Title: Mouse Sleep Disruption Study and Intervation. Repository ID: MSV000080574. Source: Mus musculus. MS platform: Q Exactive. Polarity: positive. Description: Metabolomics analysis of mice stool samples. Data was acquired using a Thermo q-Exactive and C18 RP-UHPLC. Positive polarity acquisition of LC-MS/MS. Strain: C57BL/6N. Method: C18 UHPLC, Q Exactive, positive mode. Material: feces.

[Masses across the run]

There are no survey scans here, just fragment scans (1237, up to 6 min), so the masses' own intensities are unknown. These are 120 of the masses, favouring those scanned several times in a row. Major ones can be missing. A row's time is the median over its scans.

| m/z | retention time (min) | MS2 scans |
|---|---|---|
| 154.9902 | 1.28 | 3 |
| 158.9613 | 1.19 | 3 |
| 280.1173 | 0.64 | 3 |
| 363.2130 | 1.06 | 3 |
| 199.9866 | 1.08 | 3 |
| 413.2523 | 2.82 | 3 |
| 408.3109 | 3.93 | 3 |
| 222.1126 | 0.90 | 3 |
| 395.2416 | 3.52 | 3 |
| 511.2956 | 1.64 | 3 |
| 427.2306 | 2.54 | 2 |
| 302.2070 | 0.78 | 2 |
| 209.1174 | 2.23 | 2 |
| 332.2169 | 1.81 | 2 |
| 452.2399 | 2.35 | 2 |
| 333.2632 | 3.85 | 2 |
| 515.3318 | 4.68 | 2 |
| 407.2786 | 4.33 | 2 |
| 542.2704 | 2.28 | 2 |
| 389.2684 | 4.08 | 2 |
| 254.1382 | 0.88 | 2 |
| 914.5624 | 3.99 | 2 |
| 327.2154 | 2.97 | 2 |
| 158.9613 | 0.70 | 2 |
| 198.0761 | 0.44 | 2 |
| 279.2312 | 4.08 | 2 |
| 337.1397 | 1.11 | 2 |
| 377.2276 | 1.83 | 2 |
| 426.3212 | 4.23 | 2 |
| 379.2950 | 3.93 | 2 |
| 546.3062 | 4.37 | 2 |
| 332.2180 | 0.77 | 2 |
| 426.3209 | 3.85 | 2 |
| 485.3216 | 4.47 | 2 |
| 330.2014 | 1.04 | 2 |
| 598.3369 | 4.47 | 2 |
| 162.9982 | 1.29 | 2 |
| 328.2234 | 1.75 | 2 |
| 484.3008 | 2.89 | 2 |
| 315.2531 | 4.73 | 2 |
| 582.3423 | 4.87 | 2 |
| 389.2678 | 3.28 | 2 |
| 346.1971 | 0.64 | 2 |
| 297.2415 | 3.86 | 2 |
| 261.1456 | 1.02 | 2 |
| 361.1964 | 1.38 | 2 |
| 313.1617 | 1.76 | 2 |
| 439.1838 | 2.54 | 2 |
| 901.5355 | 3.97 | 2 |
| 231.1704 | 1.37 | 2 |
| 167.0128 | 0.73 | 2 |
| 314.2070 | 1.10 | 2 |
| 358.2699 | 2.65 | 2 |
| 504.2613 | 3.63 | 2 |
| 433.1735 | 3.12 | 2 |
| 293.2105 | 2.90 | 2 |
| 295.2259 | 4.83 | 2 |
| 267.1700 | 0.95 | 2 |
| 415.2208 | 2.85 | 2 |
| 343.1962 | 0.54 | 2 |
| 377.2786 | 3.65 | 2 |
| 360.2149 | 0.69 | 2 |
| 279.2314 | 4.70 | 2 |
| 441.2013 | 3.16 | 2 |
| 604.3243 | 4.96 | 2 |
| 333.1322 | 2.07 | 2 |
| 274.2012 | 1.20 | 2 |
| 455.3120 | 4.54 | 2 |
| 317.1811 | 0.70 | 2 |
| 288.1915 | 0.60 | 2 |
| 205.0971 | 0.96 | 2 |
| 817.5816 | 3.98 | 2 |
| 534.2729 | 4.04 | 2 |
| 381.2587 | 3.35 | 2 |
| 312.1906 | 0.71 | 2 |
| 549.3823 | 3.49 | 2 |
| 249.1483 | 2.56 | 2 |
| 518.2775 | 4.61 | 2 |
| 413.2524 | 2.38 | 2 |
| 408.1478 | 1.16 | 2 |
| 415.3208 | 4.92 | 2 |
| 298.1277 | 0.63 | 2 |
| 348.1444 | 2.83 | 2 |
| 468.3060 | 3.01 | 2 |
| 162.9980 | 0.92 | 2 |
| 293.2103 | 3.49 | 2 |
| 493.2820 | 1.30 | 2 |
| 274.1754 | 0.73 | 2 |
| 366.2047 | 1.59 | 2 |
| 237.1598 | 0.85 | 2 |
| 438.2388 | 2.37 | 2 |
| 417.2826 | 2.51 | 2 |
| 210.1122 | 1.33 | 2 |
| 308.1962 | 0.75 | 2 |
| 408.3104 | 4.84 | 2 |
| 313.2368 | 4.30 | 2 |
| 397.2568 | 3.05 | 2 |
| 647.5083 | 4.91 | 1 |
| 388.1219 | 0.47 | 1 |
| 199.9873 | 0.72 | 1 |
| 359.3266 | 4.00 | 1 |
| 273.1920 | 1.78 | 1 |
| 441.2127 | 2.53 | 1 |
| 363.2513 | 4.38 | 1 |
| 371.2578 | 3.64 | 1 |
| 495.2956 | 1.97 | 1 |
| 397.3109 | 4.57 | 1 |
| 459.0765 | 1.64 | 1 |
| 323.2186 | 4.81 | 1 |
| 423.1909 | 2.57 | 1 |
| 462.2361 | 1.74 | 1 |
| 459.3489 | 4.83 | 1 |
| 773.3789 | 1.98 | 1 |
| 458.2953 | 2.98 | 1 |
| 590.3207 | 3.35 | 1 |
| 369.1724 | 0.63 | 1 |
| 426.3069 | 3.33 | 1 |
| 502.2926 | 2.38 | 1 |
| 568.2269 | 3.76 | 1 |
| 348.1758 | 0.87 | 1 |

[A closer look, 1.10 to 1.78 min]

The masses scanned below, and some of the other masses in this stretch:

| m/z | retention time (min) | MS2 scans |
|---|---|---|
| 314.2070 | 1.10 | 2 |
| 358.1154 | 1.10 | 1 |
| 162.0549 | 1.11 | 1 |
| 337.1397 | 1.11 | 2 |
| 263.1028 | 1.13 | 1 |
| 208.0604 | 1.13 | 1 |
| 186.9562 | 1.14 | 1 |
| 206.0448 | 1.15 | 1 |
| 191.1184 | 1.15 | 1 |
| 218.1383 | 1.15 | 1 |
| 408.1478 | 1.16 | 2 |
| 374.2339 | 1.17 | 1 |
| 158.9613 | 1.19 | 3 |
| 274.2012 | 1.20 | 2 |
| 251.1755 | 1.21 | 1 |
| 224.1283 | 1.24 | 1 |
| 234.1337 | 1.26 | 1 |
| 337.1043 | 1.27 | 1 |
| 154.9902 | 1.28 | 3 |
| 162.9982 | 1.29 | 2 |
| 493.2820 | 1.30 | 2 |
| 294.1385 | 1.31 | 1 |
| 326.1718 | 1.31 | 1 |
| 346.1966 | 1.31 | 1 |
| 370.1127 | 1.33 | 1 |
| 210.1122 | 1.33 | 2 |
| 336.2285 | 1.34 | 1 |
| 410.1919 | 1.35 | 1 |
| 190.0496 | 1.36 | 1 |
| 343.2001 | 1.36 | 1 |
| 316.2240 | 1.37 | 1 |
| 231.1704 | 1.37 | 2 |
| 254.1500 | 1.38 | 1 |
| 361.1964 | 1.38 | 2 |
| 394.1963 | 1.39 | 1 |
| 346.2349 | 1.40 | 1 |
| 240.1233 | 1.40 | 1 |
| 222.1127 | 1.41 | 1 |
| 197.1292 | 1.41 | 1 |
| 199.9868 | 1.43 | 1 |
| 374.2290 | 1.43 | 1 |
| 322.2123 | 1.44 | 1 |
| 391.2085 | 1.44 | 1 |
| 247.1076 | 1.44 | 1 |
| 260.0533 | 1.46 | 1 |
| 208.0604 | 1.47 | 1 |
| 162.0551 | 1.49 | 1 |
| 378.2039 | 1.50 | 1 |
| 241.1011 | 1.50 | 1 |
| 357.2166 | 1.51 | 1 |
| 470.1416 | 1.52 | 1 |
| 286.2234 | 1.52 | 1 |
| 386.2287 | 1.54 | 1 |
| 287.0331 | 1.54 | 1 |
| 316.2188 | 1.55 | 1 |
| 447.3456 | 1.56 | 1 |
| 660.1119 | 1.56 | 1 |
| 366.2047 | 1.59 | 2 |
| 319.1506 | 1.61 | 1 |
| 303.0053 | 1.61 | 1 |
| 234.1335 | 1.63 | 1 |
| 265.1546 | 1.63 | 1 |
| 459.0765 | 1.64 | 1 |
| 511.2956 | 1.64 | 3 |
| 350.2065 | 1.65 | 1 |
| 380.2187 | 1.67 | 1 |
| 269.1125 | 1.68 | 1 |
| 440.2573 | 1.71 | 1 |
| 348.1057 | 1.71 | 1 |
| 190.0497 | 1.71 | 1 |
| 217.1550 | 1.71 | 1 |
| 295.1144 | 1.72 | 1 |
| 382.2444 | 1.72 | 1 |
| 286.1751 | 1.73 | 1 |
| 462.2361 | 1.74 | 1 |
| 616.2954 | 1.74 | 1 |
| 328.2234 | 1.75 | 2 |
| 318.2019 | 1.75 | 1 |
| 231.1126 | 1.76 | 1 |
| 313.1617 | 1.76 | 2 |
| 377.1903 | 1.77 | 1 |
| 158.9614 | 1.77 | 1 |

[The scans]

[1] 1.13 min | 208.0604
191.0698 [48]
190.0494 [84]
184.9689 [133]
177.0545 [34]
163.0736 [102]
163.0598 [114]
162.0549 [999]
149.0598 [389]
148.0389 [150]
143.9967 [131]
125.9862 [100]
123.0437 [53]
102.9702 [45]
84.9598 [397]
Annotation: Likely calcium adduct ion: CaC4H14N3O4+.

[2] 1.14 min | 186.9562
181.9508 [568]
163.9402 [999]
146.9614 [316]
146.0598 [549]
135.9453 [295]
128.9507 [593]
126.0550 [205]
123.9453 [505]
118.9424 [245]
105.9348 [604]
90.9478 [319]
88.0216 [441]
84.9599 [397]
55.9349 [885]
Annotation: Likely inorganic or metal-containing ion.

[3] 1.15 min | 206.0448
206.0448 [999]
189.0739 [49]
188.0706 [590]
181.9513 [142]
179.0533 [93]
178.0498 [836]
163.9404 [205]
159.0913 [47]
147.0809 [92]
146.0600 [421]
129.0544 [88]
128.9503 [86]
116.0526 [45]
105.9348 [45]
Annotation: [M+H]+ of C10H7NO4; best candidate, uncertain: xanthurenic acid, O=C(O)c1cc(O)c2cccc(O)c2n1.

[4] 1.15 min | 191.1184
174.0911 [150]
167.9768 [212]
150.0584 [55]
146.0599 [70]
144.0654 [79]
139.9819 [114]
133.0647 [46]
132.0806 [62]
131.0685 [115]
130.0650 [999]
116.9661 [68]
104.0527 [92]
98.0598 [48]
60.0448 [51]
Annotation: [M+H]+ of C11H14N2O; best candidate, uncertain: Tryptophanol, NC(CO)Cc1c[nH]c2ccccc12.
Possible structures for C11H14N2O [M+H]+ (probability):
- 69% Tryptophanol, NC(CO)Cc1c[nH]c2ccccc12
- 31% not listed
Peak assignments:
- 60.0448 C2H6NO+ (C9H9N lost)
- 98.0598 C5H8NO+ (C6H7N lost)
- 130.0650 C9H8N+ (C2H7NO lost)
- 132.0806 C9H10N+ (C2H5NO lost)
- 133.0647 C9H9O+ (C2H6N2 lost)
- 146.0599 C9H8NO+ (C2H7N lost)
- 174.0911 C11H12NO+ (NH3 lost)

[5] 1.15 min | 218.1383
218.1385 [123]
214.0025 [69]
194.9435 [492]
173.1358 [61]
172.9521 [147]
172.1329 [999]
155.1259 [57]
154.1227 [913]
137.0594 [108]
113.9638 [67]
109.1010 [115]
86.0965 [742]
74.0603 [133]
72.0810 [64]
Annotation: Ion formula C10H20NO4+; adduct and structure open.
Peak assignments:
- 72.0810 C4H10N+ (C6H10O4 lost)
- 74.0603 C3H8NO+ (C7H12O3 lost)
- 86.0965 C5H12N+ (C5H8O4 lost)
- 109.1010 C8H13+ (C2H7NO4 lost)
- 137.0594 C8H9O2+
- 154.1227 C9H16NO+ (CH2O2 + H2O lost)
- 172.1329 C9H18NO2+ (CH2O2 lost)
- 218.1385 C10H20NO4+ precursor

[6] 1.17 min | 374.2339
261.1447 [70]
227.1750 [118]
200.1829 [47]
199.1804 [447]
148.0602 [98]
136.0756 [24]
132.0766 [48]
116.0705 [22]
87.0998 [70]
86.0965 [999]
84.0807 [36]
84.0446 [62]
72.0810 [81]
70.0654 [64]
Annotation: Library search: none. No confident formula. Fragments with one fitting formula: 86.0965 C5H12N+, 84.0446 C4H6NO+, 72.0810 C4H10N+, 70.0654 C4H8N+. Often a marker: 86.0965 (leucine or isoleucine immonium); isomers are possible.

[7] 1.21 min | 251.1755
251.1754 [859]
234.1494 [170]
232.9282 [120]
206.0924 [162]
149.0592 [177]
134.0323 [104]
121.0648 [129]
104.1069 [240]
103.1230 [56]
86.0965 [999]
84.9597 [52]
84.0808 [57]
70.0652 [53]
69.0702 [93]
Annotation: Ion C14H23N2O2+, likely [M+H]+ of C14H22N2O2; structure open.
Possible structures for C14H22N2O2 [M+H]+ (probability):
- 6% NCCCCCNC(=O)CCc1ccccc1O (in silico)
- 5% NCCCCCNC(=O)CCc1ccc(O)cc1 (in silico)
- 89% not listed
Peak assignments:
- 69.0702 C5H9+ (C9H14N2O2 lost)
- 70.0652 C4H8N+ (C10H15NO2 lost)
- 84.0808 C5H10N+ (C9H13NO2 lost)
- 86.0965 C5H12N+ (C9H11NO2 lost)
- 103.1230 C5H15N2+ (C9H8O2 lost)
- 104.1069 C5H14NO+ (C9H9NO lost)
- 121.0648 C8H9O+ (C6H14N2O lost)
- 149.0592 C9H9O2+ (C5H14N2 lost)
- 234.1494 C14H20NO2+ (NH3 lost)
- 251.1754 C14H23N2O2+ precursor

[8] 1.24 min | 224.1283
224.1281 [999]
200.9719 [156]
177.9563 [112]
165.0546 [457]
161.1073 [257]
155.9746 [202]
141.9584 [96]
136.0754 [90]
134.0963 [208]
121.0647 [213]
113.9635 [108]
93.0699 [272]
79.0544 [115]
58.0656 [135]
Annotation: Ion formula C12H18NO3+; adduct and structure open. A better scan would help confirm this.
Peak assignments:
- 58.0656 C3H8N+ (C9H10O3 lost)
- 79.0544 C6H7+ (C6H11NO3 lost)
- 93.0699 C7H9+ (C5H9NO3 lost)
- 121.0647 C8H9O+ (C4H9NO2 lost)
- 134.0963 C9H12N+ (C3H6O3 lost)
- 136.0754 C8H10NO+ (C4H8O2 lost)
- 165.0546 C9H9O3+ (C3H9N lost)
- 224.1281 C12H18NO3+ precursor

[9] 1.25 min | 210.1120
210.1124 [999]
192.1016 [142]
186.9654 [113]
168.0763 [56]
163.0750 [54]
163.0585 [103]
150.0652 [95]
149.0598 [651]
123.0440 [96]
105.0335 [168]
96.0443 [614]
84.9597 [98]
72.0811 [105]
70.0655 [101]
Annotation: Ion formula C11H16NO3+; adduct and structure open.
Peak assignments:
- 70.0655 C4H8N+ (C7H8O3 lost)
- 72.0811 C4H10N+ (C7H6O3 lost)
- 96.0443 C5H6NO+ (C6H10O2 lost)
- 105.0335 C7H5O+ (C4H11NO2 lost)
- 123.0440 C7H7O2+ (C4H9NO lost)
- 149.0598 C9H9O2+ (C2H7NO lost)
- 163.0750 C10H11O2+ (CH5NO lost)
- 192.1016 C11H14NO2+ (H2O lost)
- 210.1124 C11H16NO3+ precursor

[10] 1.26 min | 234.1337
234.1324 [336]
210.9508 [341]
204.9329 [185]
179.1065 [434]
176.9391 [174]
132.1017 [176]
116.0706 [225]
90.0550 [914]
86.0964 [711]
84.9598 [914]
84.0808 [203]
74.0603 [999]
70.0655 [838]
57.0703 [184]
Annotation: Ion C10H20NO5+, likely [M+H]+ of C10H19NO5; structure open.
Possible structures for C10H19NO5 [M+H]+ (probability):
- 36% CC(O)C(C)(C)C(O)C(=O)NCCC(=O)O
- 64% not listed
Peak assignments:
- 57.0703 C4H9+ (C6H11NO5 lost)
- 70.0655 C4H8N+ (C6H12O5 lost)
- 74.0603 C3H8NO+ (C7H12O4 lost)
- 84.0808 C5H10N+ (C5H10O5 lost)
- 86.0964 C5H12N+ (C5H8O5 lost)
- 90.0550 C3H8NO2+ (C7H12O3 lost)
- 116.0706 C5H10NO2+ (C5H10O3 lost)
- 132.1017 C6H14NO2+ (C4H6O3 lost)
- 234.1324 C10H20NO5+ precursor

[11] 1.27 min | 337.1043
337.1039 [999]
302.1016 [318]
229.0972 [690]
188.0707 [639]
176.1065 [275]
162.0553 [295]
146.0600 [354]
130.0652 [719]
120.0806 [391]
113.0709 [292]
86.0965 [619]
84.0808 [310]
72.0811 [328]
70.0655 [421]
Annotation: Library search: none. No confident formula. Fragments with one fitting formula: 130.0652 C9H8N+, 120.0806 C8H10N+, 113.0709 C5H9N2O+, 86.0965 C5H12N+, 84.0808 C5H10N+, 72.0811 C4H10N+, 70.0655 C4H8N+. Often a marker: 130.0652 (indole methylene), 120.0806 (phenylalanine immonium), 86.0965 (leucine or isoleucine immonium); isomers are possible.

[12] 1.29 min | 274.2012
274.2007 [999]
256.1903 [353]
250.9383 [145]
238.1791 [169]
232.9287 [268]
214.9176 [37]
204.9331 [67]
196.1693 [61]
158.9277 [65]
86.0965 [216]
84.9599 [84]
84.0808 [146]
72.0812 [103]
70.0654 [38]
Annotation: Ion C14H28NO4+, likely [M+H]+ of C14H27NO4; structure open.
Peak assignments:
- 70.0654 C4H8N+
- 72.0812 C4H10N+
- 84.0808 C5H10N+ (C9H18O4 lost)
- 86.0965 C5H12N+ (C9H16O4 lost)
- 196.1693 C12H22NO+ (C2H6O3 lost)
- 238.1791 C14H24NO2+ (2 H2O lost)
- 256.1903 C14H26NO3+ (H2O lost)
- 274.2007 C14H28NO4+ precursor

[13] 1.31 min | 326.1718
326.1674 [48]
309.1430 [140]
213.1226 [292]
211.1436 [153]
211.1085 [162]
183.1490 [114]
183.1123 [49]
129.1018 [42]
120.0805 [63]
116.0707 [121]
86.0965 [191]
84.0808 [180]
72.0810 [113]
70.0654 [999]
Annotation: Ion C15H24N3O5+, likely [M+H]+ of C15H23N3O5; structure open.
Peak assignments:
- 70.0654 C4H8N+
- 72.0810 C4H10N+
- 84.0808 C5H10N+
- 86.0965 C5H12N+
- 116.0707 C5H10NO2+
- 120.0805 C8H10N+
- 129.1018 C6H13N2O+ (C9H11NO4 lost)
- 183.1123 C9H15N2O2+ (C6H9NO3 lost)
- 183.1490 C10H19N2O+ (C5H5NO4 lost)
- 211.1085 C10H15N2O3+ (C5H9NO2 lost)
- 211.1436 C11H19N2O2+ (C4H5NO3 lost)
- 213.1226 C10H17N2O3+ (C5H7NO2 lost)
- 309.1430 C15H21N2O5+ (NH3 lost)
- 326.1674 C15H24N3O5+ precursor

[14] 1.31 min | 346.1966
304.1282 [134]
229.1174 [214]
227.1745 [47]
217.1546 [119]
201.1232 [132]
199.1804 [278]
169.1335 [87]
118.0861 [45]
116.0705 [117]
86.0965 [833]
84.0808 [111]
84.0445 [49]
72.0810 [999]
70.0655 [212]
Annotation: Ion C15H28N3O6+, likely [M+H]+ of C15H27N3O6; structure open.
Peak assignments:
- 70.0655 C4H8N+
- 72.0810 C4H10N+
- 84.0445 C4H6NO+
- 84.0808 C5H10N+
- 86.0965 C5H12N+
- 116.0705 C5H10NO2+
- 118.0861 C5H12NO2+
- 169.1335 C9H17N2O+ (C6H11NO5 lost)
- 199.1804 C11H23N2O+ (C4H5NO5 lost)
- 201.1232 C9H17N2O3+ (C6H11NO3 lost)
- 217.1546 C10H21N2O3+ (C5H7NO3 lost)
- 227.1745 C12H23N2O2+ (C3H5NO4 lost)
- 229.1174 C10H17N2O4+ (C5H11NO2 lost)

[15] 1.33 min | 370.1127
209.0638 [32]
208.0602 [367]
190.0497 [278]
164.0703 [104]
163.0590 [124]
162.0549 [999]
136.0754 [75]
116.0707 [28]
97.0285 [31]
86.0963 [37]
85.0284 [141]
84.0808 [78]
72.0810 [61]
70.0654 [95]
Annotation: Ion C16H20NO9+, likely [M+H]+ of C16H19NO9; structure open.
Possible structures for C16H19NO9 [M+H]+ (probability):
- 14% 7-hydroxy-2-oxindole-3-acetic acid beta-glucoside, O=C(O)CC1C(=O)Nc2c(OC3OC(CO)C(O)C(O)C3O)cccc21
- 86% not listed
Peak assignments:
- 70.0654 C4H8N+
- 72.0810 C4H10N+
- 84.0808 C5H10N+
- 85.0284 C4H5O2+
- 136.0754 C8H10NO+
- 162.0549 C9H8NO2+
- 164.0703 C9H10NO2+
- 190.0497 C10H8NO3+ (C6H12O6 lost)
- 208.0602 C10H10NO4+ (C6H10O5 lost)

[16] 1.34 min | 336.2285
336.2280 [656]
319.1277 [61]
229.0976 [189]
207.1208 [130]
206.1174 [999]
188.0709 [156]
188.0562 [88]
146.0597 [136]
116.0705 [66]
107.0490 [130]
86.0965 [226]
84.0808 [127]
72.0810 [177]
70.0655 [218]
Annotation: Ion C18H30N3O3+, likely [M+H]+ of C18H29N3O3; structure open. Likely class: Phenols. A better scan would help confirm this.
Possible structures for C18H29N3O3 [M+H]+ (probability):
- 20% CC(=O)NCCCCNCCCNC(=O)CCc1ccc(O)cc1 (in silico)
- 80% not listed
Peak assignments:
- 70.0655 C4H8N+
- 72.0810 C4H10N+
- 84.0808 C5H10N+
- 86.0965 C5H12N+
- 107.0490 C7H7O+
- 116.0705 C5H10NO2+
- 146.0597 C9H8NO+ (C9H22N2O2 lost)
- 206.1174 C12H16NO2+ (C6H14N2O lost)
- 336.2280 C18H30N3O3+ precursor

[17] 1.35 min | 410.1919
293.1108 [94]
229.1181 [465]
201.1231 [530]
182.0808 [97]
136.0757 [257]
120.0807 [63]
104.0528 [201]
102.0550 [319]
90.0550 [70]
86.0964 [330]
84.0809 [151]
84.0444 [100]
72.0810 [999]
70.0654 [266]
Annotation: Ion C19H28N3O7+, likely [M+H]+ of C19H27N3O7; structure open.
Possible structures for C19H27N3O7 [M+H]+ (probability):
- 48% Val-Glu-Tyr, CC(C)C(N)C(=O)NC(CCC(=O)O)C(=O)NC(Cc1ccc(O)cc1)C(=O)O
- 8% Glu-Val-Tyr, CC(C)C(NC(=O)C(N)CCC(=O)O)C(=O)NC(Cc1ccc(O)cc1)C(=O)O
- 44% not listed
Peak assignments:
- 70.0654 C4H8N+
- 72.0810 C4H10N+
- 84.0444 C4H6NO+
- 84.0809 C5H10N+
- 86.0964 C5H12N+
- 90.0550 C3H8NO2+
- 102.0550 C4H8NO2+
- 120.0807 C8H10N+
- 136.0757 C8H10NO+
- 182.0808 C9H12NO3+
- 201.1231 C9H17N2O3+
- 229.1181 C10H17N2O4+ (C9H11NO3 lost)

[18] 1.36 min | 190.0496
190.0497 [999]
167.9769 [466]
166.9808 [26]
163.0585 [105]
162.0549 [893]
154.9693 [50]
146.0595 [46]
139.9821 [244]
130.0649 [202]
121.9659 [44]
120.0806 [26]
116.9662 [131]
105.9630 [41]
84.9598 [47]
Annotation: Ion formula C10H8NO3+; adduct and structure open. May be an in-source fragment.
Peak assignments:
- 146.0595 C9H8NO+ (CO2 lost)
- 162.0549 C9H8NO2+ (CO lost)
- 190.0497 C10H8NO3+ precursor

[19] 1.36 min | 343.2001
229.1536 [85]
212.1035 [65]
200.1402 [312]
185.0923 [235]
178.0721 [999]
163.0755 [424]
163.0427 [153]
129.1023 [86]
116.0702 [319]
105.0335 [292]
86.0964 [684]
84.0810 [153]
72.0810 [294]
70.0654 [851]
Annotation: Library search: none. No confident formula. Fragments with one fitting formula: 129.1023 C6H13N2O+, 116.0702 C5H10NO2+, 86.0964 C5H12N+, 84.0810 C5H10N+, 72.0810 C4H10N+, 70.0654 C4H8N+. Often a marker: 86.0964 (leucine or isoleucine immonium), 84.0810 (lysine or pipecolate immonium), 70.0654 (proline immonium); isomers are possible.

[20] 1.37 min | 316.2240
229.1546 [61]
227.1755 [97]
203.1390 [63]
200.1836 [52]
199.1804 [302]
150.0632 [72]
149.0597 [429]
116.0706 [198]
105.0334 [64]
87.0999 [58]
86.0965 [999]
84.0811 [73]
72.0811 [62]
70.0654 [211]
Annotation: Ion C15H30N3O4+, likely [M+H]+ of C15H29N3O4; structure open.
Peak assignments:
- 70.0654 C4H8N+
- 72.0811 C4H10N+
- 84.0811 C5H10N+
- 86.0965 C5H12N+
- 105.0334 C7H5O+
- 116.0706 C5H10NO2+
- 149.0597 C9H9O2+
- 199.1804 C11H23N2O+ (C4H7NO3 lost)
- 203.1390 C9H19N2O3+ (C6H11NO lost)
- 227.1755 C12H23N2O2+ (C3H7NO2 lost)
- 229.1546 C11H21N2O3+ (C4H9NO lost)

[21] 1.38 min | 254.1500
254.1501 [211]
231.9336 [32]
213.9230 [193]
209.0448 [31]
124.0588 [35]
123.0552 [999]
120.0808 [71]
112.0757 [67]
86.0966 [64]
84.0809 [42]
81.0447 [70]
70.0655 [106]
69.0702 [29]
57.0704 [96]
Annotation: Ion formula probably C12H20N3O3+. This ion alone may not settle the call.
Peak assignments:
- 57.0704 C4H9+ (C8H11N3O3 lost)
- 70.0655 C4H8N+ (C8H12N2O3 lost)
- 81.0447 C4H5N2+ (C8H15NO3 lost)
- 84.0809 C5H10N+ (C7H10N2O3 lost)
- 86.0966 C5H12N+ (C7H8N2O3 lost)
- 112.0757 C6H10NO+ (C6H10N2O2 lost)
- 120.0808 C8H10N+ (C4H10N2O3 lost)
- 123.0552 C6H7N2O+ (C6H13NO2 lost)
- 254.1501 C12H20N3O3+ precursor

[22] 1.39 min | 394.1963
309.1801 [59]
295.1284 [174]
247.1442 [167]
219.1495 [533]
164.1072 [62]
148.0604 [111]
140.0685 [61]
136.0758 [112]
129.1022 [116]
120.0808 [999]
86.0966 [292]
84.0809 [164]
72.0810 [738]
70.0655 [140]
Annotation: Tentatively Val-Phe-Glu, CC(C)C(N)C(=O)NC(Cc1ccccc1)C(=O)NC(CCC(=O)O)C(=O)O or a related isomer (C19H27N3O6, [M+H]+).
Peak assignments:
- 70.0655 C4H8N+
- 72.0810 C4H10N+
- 84.0809 C5H10N+
- 86.0966 C5H12N+
- 120.0808 C8H10N+
- 129.1022 C6H13N2O+
- 136.0758 C8H10NO+
- 148.0604 C5H10NO4+
- 164.1072 C10H14NO+
- 219.1495 C13H19N2O+ (C6H9NO5 lost)
- 247.1442 C14H19N2O2+ (C5H9NO4 lost)
- 295.1284 C14H19N2O5+ (C5H9NO lost)
- 309.1801 C16H25N2O4+ (C3H3NO2 lost)

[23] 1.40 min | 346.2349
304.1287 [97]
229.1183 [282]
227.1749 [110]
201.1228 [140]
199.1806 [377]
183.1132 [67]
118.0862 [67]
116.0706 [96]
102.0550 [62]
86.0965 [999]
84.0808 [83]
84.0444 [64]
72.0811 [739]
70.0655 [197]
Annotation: Tentatively Leu-Thr-Ile, CCC(C)C(NC(=O)C(NC(=O)C(N)CC(C)C)C(C)O)C(=O)O or a related isomer (C16H31N3O5, [M+H]+).
Peak assignments:
- 70.0655 C4H8N+
- 72.0811 C4H10N+
- 84.0444 C4H6NO+
- 84.0808 C5H10N+
- 86.0965 C5H12N+
- 102.0550 C4H8NO2+
- 116.0706 C5H10NO2+
- 118.0862 C5H12NO2+
- 183.1132 C9H15N2O2+ (C7H17NO3 lost)
- 199.1806 C11H23N2O+ (C5H9NO4 lost)
- 201.1228 C9H17N2O3+ (C7H15NO2 lost)
- 227.1749 C12H23N2O2+ (C4H9NO3 lost)
- 229.1183 C10H17N2O4+ (C6H15NO lost)

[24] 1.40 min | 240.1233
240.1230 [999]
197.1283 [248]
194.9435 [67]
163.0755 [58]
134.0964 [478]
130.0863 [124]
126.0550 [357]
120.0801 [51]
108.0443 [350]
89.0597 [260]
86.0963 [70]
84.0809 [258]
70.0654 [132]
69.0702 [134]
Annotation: Ion formula C12H18NO4+; adduct and structure open. A better scan would help confirm this.
Possible structures for C12H17NO4 [M+H]+ (probability):
- 16% CCc1c(O)c(=O)ccn1CCCCC(=O)O (in silico)
- 84% not listed
Peak assignments:
- 69.0702 C5H9+ (C7H9NO4 lost)
- 70.0654 C4H8N+ (C8H10O4 lost)
- 84.0809 C5H10N+ (C7H8O4 lost)
- 86.0963 C5H12N+ (C7H6O4 lost)
- 89.0597 C4H9O2+ (C8H9NO2 lost)
- 108.0443 C6H6NO+ (C6H12O3 lost)
- 120.0801 C8H10N+ (C4H8O4 lost)
- 126.0550 C6H8NO2+ (C6H10O2 lost)
- 130.0863 C6H12NO2+ (C6H6O2 lost)
- 134.0964 C9H12N+ (C3H6O4 lost)
- 163.0755 C10H11O2+ (C2H7NO2 lost)
- 240.1230 C12H18NO4+ precursor

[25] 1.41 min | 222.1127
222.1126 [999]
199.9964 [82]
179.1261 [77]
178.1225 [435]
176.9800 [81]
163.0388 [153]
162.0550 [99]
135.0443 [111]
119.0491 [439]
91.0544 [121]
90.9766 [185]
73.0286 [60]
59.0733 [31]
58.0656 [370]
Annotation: Ion formula C12H16NO3+; adduct and structure open.
Possible structures for C12H16NO3 [M]+ (probability):
- 9% C[N+](C)(C)CC(=O)c1ccc(C(=O)O)cc1 (in silico)
- 7% C[N+](C)(C)C(C(=O)O)C(=O)c1ccccc1 (in silico)
- 84% not listed
Peak assignments:
- 58.0656 C3H8N+ (C9H8O3 lost)
- 73.0286 C3H5O2+ (C9H11NO lost)
- 91.0544 C7H7+ (C5H9NO3 lost)
- 119.0491 C8H7O+ (C4H9NO2 lost)
- 135.0443 C8H7O2+ (C4H9NO lost)
- 162.0550 C9H8NO2+ (C3H8O lost)
- 163.0388 C9H7O3+ (C3H9N lost)
- 178.1225 C11H16NO+ (CO2 lost)
- 222.1126 C12H16NO3+ precursor

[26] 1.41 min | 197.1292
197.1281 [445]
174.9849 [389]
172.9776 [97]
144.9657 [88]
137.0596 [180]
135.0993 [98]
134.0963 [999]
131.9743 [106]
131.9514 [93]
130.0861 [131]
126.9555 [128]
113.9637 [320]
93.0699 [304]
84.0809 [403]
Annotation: [M+H]+ of C10H16N2O2; best candidate, uncertain: alpha-Amino-1H-pyrrole-1-hexanoic acid, NC(CCCCn1cccc1)C(=O)O. Likely class: Carboxylic acids and derivatives. A better scan would help confirm this.
Possible structures for C10H16N2O2 [M+H]+ (probability):
- 66% alpha-Amino-1H-pyrrole-1-hexanoic acid, NC(CCCCn1cccc1)C(=O)O
- 34% not listed
Peak assignments:
- 84.0809 C5H10N+ (C5H7NO2 lost)
- 93.0699 C7H9+ (C3H8N2O2 lost)
- 130.0861 C6H12NO2+ (C4H5N lost)
- 134.0963 C9H12N+ (CH5NO2 lost)
- 137.0596 C8H9O2+ (C2H8N2 lost)
- 197.1281 C10H17N2O2+ precursor

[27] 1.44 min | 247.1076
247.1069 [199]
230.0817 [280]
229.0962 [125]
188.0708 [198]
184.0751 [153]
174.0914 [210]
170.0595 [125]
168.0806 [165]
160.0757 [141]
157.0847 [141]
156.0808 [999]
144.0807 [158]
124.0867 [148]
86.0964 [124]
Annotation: Ion C13H15N2O3+, likely [M+H]+ of C13H14N2O3; structure open.
Possible structures for C13H14N2O3 [M+H]+ (probability):
- 43% O=C(O)C1Cc2c([nH]c3ccccc23)C(CO)N1
- 4% 2-amino-5-(1H-indol-3-yl)-4-oxopentanoic acid, NC(CC(=O)Cc1c[nH]c2ccccc12)C(=O)O
- 53% not listed
Peak assignments:
- 144.0807 C10H10N+ (C3H5NO3 lost)
- 156.0808 C11H10N+ (C2H5NO3 lost)
- 160.0757 C10H10NO+ (C3H5NO2 lost)
- 168.0806 C12H10N+ (CH5NO3 lost)
- 170.0595 C11H8NO+ (C2H7NO2 lost)
- 174.0914 C11H12NO+ (C2H3NO2 lost)
- 184.0751 C12H10NO+ (CH5NO2 lost)
- 188.0708 C11H10NO2+ (C2H5NO lost)
- 229.0962 C13H13N2O2+ (H2O lost)
- 230.0817 C13H12NO3+ (NH3 lost)
- 247.1069 C13H15N2O3+ precursor

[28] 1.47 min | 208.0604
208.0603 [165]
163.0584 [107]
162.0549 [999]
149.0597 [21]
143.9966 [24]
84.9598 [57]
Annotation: Ion C10H10NO4+, likely [M+H]+ of C10H9NO4; structure open.
Peak assignments:
- 162.0549 C9H8NO2+ (CH2O2 lost)
- 208.0603 C10H10NO4+ precursor

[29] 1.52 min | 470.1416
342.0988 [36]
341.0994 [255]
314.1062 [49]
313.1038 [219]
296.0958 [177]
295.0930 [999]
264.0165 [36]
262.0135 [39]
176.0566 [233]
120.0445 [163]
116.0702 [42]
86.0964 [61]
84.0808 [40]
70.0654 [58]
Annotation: Ion C20H20N7O7+, likely [M+H]+ of C20H19N7O7; structure open.
Possible structures for C20H19N7O7 [M+H]+ (probability):
- 45% N=c1nc(O)c2nc(CN(C=O)c3ccc(C(=O)NC(CCC(=O)O)C(=O)O)cc3)cnc2[nH]1
- 55% not listed
Peak assignments:
- 70.0654 C4H8N+
- 84.0808 C5H10N+
- 86.0964 C5H12N+
- 116.0702 C5H10NO2+
- 120.0445 C7H6NO+
- 176.0566 C7H6N5O+
- 341.0994 C15H13N6O4+ (C5H7NO3 lost)

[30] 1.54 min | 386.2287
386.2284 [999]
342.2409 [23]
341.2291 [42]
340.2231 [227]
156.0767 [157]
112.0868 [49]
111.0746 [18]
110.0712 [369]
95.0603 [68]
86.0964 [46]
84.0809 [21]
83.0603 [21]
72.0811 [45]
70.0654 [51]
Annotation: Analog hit: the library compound | CCCCCC(C)NC(Cc1cnc[nH]1)C(=O)O | [M+H]+ | delta +132.0423 | +C5H8O4. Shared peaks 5, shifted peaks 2. Likely C18H31N3O6, observed as [M+H]+. Treat the relationship as a lead only.
Peak assignments:
- 83.0603 C4H7N2+
- 95.0603 C5H7N2+
- 110.0712 C5H8N3+
- 112.0868 C5H10N3+
- 156.0767 C6H10N3O2+
- 340.2231 C17H30N3O4+ (CH2O2 lost)
- 386.2284 C18H32N3O6+ precursor

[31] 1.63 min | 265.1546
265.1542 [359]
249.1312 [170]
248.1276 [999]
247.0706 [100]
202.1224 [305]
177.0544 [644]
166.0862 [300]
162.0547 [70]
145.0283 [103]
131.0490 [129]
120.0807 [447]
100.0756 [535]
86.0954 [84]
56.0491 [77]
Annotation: Ion formula C14H21N2O3+; adduct and structure open.
Peak assignments:
- 56.0491 C3H6N+
- 86.0954 C5H12N+ (C9H9NO3 lost)
- 100.0756 C5H10NO+ (C9H11NO2 lost)
- 120.0807 C8H10N+ (C6H11NO3 lost)
- 131.0490 C9H7O+ (C5H14N2O2 lost)
- 145.0283 C9H5O2+
- 162.0547 C9H8NO2+ (C5H13NO lost)
- 166.0862 C9H12NO2+ (C5H9NO lost)
- 177.0544 C10H9O3+ (C4H12N2 lost)
- 202.1224 C13H16NO+ (CH5NO2 lost)
- 248.1276 C14H18NO3+ (NH3 lost)
- 265.1542 C14H21N2O3+ precursor

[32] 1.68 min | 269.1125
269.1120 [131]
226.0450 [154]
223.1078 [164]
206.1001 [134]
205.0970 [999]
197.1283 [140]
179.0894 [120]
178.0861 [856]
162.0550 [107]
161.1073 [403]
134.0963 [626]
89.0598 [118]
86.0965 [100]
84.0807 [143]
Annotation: Ion C12H17N2O5+, likely [M+H]+ of C12H16N2O5; structure open.
Possible structures for C12H16N2O5 [M+H]+ (probability):
- 18% NC(CCCCn1c(C=O)ccc1C(=O)O)C(=O)O (in silico)
- 82% not listed
Peak assignments:
- 84.0807 C5H10N+ (C7H7NO5 lost)
- 86.0965 C5H12N+ (C7H5NO5 lost)
- 89.0598 C4H9O2+ (C8H8N2O3 lost)
- 134.0963 C9H12N+ (C3H5NO5 lost)
- 161.1073 C10H13N2+ (C2H4O5 lost)
- 162.0550 C9H8NO2+ (C3H9NO3 lost)
- 178.0861 C10H12NO2+ (C2H5NO3 lost)
- 197.1283 C10H17N2O2+ (C2O3 lost)
- 205.0970 C11H13N2O2+ (CH2O2 + H2O lost)
- 223.1078 C11H15N2O3+ (CH2O2 lost)
- 269.1120 C12H17N2O5+ precursor

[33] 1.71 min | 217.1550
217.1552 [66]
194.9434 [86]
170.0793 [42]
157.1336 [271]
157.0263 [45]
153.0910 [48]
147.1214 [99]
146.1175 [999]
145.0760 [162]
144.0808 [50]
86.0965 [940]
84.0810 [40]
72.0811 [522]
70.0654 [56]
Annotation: Ion C10H21N2O3+, likely [M+H]+ of C10H20N2O3; structure open. Likely class: Carboxylic acids and derivatives.
Peak assignments:
- 70.0654 C4H8N+ (C6H13NO3 lost)
- 72.0811 C4H10N+ (C6H11NO3 lost)
- 86.0965 C5H12N+ (C5H9NO3 lost)
- 146.1175 C7H16NO2+ (C3H5NO lost)
- 153.0910 C9H13O2+
- 157.1336 C8H17N2O+ (C2H4O2 lost)
- 217.1552 C10H21N2O3+ precursor

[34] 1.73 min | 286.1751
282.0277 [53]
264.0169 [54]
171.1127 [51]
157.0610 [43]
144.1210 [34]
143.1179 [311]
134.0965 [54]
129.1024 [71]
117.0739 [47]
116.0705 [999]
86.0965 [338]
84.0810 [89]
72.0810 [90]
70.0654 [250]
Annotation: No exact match. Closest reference: Valylproline, CC(C)C(N)C(=O)N1CCCC1C(=O)O ([M+H]+ 215.1390), shifted by +71.0371 (+C3H5NO). (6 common, 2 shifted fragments) Formula C13H23N3O4, [M+H]+. The link is tentative.
Peak assignments:
- 70.0654 C4H8N+
- 72.0810 C4H10N+
- 84.0810 C5H10N+
- 86.0965 C5H12N+
- 116.0705 C5H10NO2+ (C8H14N2O2 lost)
- 129.1024 C6H13N2O+ (C7H11NO3 lost)
- 143.1179 C7H15N2O+ (C6H9NO3 lost)

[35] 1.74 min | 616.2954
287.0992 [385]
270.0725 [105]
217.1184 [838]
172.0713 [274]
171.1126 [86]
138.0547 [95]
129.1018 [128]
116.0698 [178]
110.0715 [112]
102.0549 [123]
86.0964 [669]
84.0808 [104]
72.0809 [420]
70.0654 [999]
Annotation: Ion C25H42N7O11+, likely [M+H]+ of C25H41N7O11; structure open.
Peak assignments:
- 70.0654 C4H8N+
- 72.0809 C4H10N+
- 84.0808 C5H10N+
- 86.0964 C5H12N+
- 102.0549 C4H8NO2+
- 110.0715 C5H8N3+
- 116.0698 C5H10NO2+
- 129.1018 C6H13N2O+
- 138.0547 C7H8NO2+
- 171.1126 C8H15N2O2+
- 172.0713 C6H10N3O3+
- 287.0992 C10H15N4O6+

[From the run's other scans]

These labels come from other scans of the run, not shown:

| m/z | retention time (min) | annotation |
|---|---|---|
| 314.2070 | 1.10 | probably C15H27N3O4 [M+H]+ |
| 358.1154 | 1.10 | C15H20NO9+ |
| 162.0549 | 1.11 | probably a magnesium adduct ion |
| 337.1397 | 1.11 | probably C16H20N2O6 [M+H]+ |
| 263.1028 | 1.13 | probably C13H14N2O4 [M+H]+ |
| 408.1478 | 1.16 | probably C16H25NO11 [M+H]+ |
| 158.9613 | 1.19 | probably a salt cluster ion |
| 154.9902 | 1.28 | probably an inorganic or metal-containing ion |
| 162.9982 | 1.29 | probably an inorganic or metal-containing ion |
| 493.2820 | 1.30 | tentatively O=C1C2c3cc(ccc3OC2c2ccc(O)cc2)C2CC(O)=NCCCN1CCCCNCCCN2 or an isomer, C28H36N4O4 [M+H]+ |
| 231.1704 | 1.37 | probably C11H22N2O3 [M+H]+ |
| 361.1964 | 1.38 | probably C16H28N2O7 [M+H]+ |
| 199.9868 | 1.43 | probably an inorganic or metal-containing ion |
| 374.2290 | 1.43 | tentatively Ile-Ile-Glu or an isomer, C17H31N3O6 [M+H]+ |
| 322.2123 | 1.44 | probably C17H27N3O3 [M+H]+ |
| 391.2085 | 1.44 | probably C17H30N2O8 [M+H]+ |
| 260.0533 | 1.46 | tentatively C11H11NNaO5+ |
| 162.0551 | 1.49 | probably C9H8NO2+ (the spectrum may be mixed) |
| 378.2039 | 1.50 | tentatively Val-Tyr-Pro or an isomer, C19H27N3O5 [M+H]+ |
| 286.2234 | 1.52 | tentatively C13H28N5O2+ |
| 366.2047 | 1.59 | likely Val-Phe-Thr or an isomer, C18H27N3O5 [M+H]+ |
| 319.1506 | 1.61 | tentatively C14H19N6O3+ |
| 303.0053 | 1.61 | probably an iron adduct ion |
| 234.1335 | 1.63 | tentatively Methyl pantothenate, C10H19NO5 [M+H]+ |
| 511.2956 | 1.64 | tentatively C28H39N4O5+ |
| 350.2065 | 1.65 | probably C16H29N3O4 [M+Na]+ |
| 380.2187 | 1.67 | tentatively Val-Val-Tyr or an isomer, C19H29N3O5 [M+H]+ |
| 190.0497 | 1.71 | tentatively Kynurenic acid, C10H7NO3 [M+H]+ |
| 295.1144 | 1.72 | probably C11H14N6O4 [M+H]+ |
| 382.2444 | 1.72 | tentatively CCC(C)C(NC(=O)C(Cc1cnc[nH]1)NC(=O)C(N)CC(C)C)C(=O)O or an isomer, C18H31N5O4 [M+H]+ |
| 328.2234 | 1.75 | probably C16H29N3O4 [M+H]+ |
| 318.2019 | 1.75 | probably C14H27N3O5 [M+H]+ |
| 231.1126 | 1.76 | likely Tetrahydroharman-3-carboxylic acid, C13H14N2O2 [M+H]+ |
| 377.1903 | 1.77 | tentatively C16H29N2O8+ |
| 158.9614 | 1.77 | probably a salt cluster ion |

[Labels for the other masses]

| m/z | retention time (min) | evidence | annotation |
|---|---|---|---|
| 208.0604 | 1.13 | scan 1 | probably a calcium adduct ion |
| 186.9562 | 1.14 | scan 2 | probably an inorganic or metal-containing ion |
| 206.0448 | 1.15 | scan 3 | tentatively xanthurenic acid, C10H7NO4 [M+H]+ |
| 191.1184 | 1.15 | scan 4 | tentatively Tryptophanol, C11H14N2O [M+H]+ |
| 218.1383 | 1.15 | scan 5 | C10H20NO4+ |
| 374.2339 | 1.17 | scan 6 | no label |
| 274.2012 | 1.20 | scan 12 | probably C14H27NO4 [M+H]+ |
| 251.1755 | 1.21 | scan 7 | probably C14H22N2O2 [M+H]+ |
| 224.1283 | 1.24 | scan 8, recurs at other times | probably C12H18NO3+ (perhaps background, or a peak's tail) |
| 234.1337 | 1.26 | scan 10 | probably C10H19NO5 [M+H]+ |
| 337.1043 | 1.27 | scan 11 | no label |
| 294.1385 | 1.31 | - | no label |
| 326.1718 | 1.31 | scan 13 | probably C15H23N3O5 [M+H]+ |
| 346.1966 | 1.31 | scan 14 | probably C15H27N3O6 [M+H]+ |
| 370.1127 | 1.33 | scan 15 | probably C16H19NO9 [M+H]+ |
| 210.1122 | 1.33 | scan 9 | C11H16NO3+ |
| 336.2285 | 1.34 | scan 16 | probably C18H29N3O3 [M+H]+ |
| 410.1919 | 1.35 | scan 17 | probably C19H27N3O7 [M+H]+ |
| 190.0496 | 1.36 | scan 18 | C10H8NO3+ |
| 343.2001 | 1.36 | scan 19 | no label |
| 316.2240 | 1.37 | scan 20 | probably C15H29N3O4 [M+H]+ |
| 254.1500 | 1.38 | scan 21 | tentatively C12H20N3O3+ |
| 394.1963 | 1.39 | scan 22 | tentatively Val-Phe-Glu or an isomer, C19H27N3O6 [M+H]+ |
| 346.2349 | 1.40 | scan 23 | tentatively Leu-Thr-Ile or an isomer, C16H31N3O5 [M+H]+ |
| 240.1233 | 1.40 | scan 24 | probably C12H18NO4+ |
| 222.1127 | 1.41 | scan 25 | C12H16NO3+ |
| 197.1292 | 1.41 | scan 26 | tentatively alpha-Amino-1H-pyrrole-1-hexanoic acid, C10H16N2O2 [M+H]+ |
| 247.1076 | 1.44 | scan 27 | probably C13H14N2O3 [M+H]+ |
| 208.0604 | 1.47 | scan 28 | probably C10H9NO4 [M+H]+ |
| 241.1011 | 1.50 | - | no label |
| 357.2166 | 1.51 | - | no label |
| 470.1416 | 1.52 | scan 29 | probably C20H19N7O7 [M+H]+ |
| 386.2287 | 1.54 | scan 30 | probably C18H31N3O6 [M+H]+ |
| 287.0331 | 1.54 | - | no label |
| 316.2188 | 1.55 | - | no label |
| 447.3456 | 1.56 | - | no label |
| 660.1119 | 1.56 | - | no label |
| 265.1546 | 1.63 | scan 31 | C14H21N2O3+ |
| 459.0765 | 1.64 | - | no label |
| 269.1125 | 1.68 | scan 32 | probably C12H16N2O5 [M+H]+ |
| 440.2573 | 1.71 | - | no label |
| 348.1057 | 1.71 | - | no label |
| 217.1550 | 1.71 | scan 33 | probably C10H20N2O3 [M+H]+ |
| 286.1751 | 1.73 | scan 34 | probably C13H23N3O4 [M+H]+ |
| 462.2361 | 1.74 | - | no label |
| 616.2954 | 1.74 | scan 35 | probably C25H41N7O11 [M+H]+ |
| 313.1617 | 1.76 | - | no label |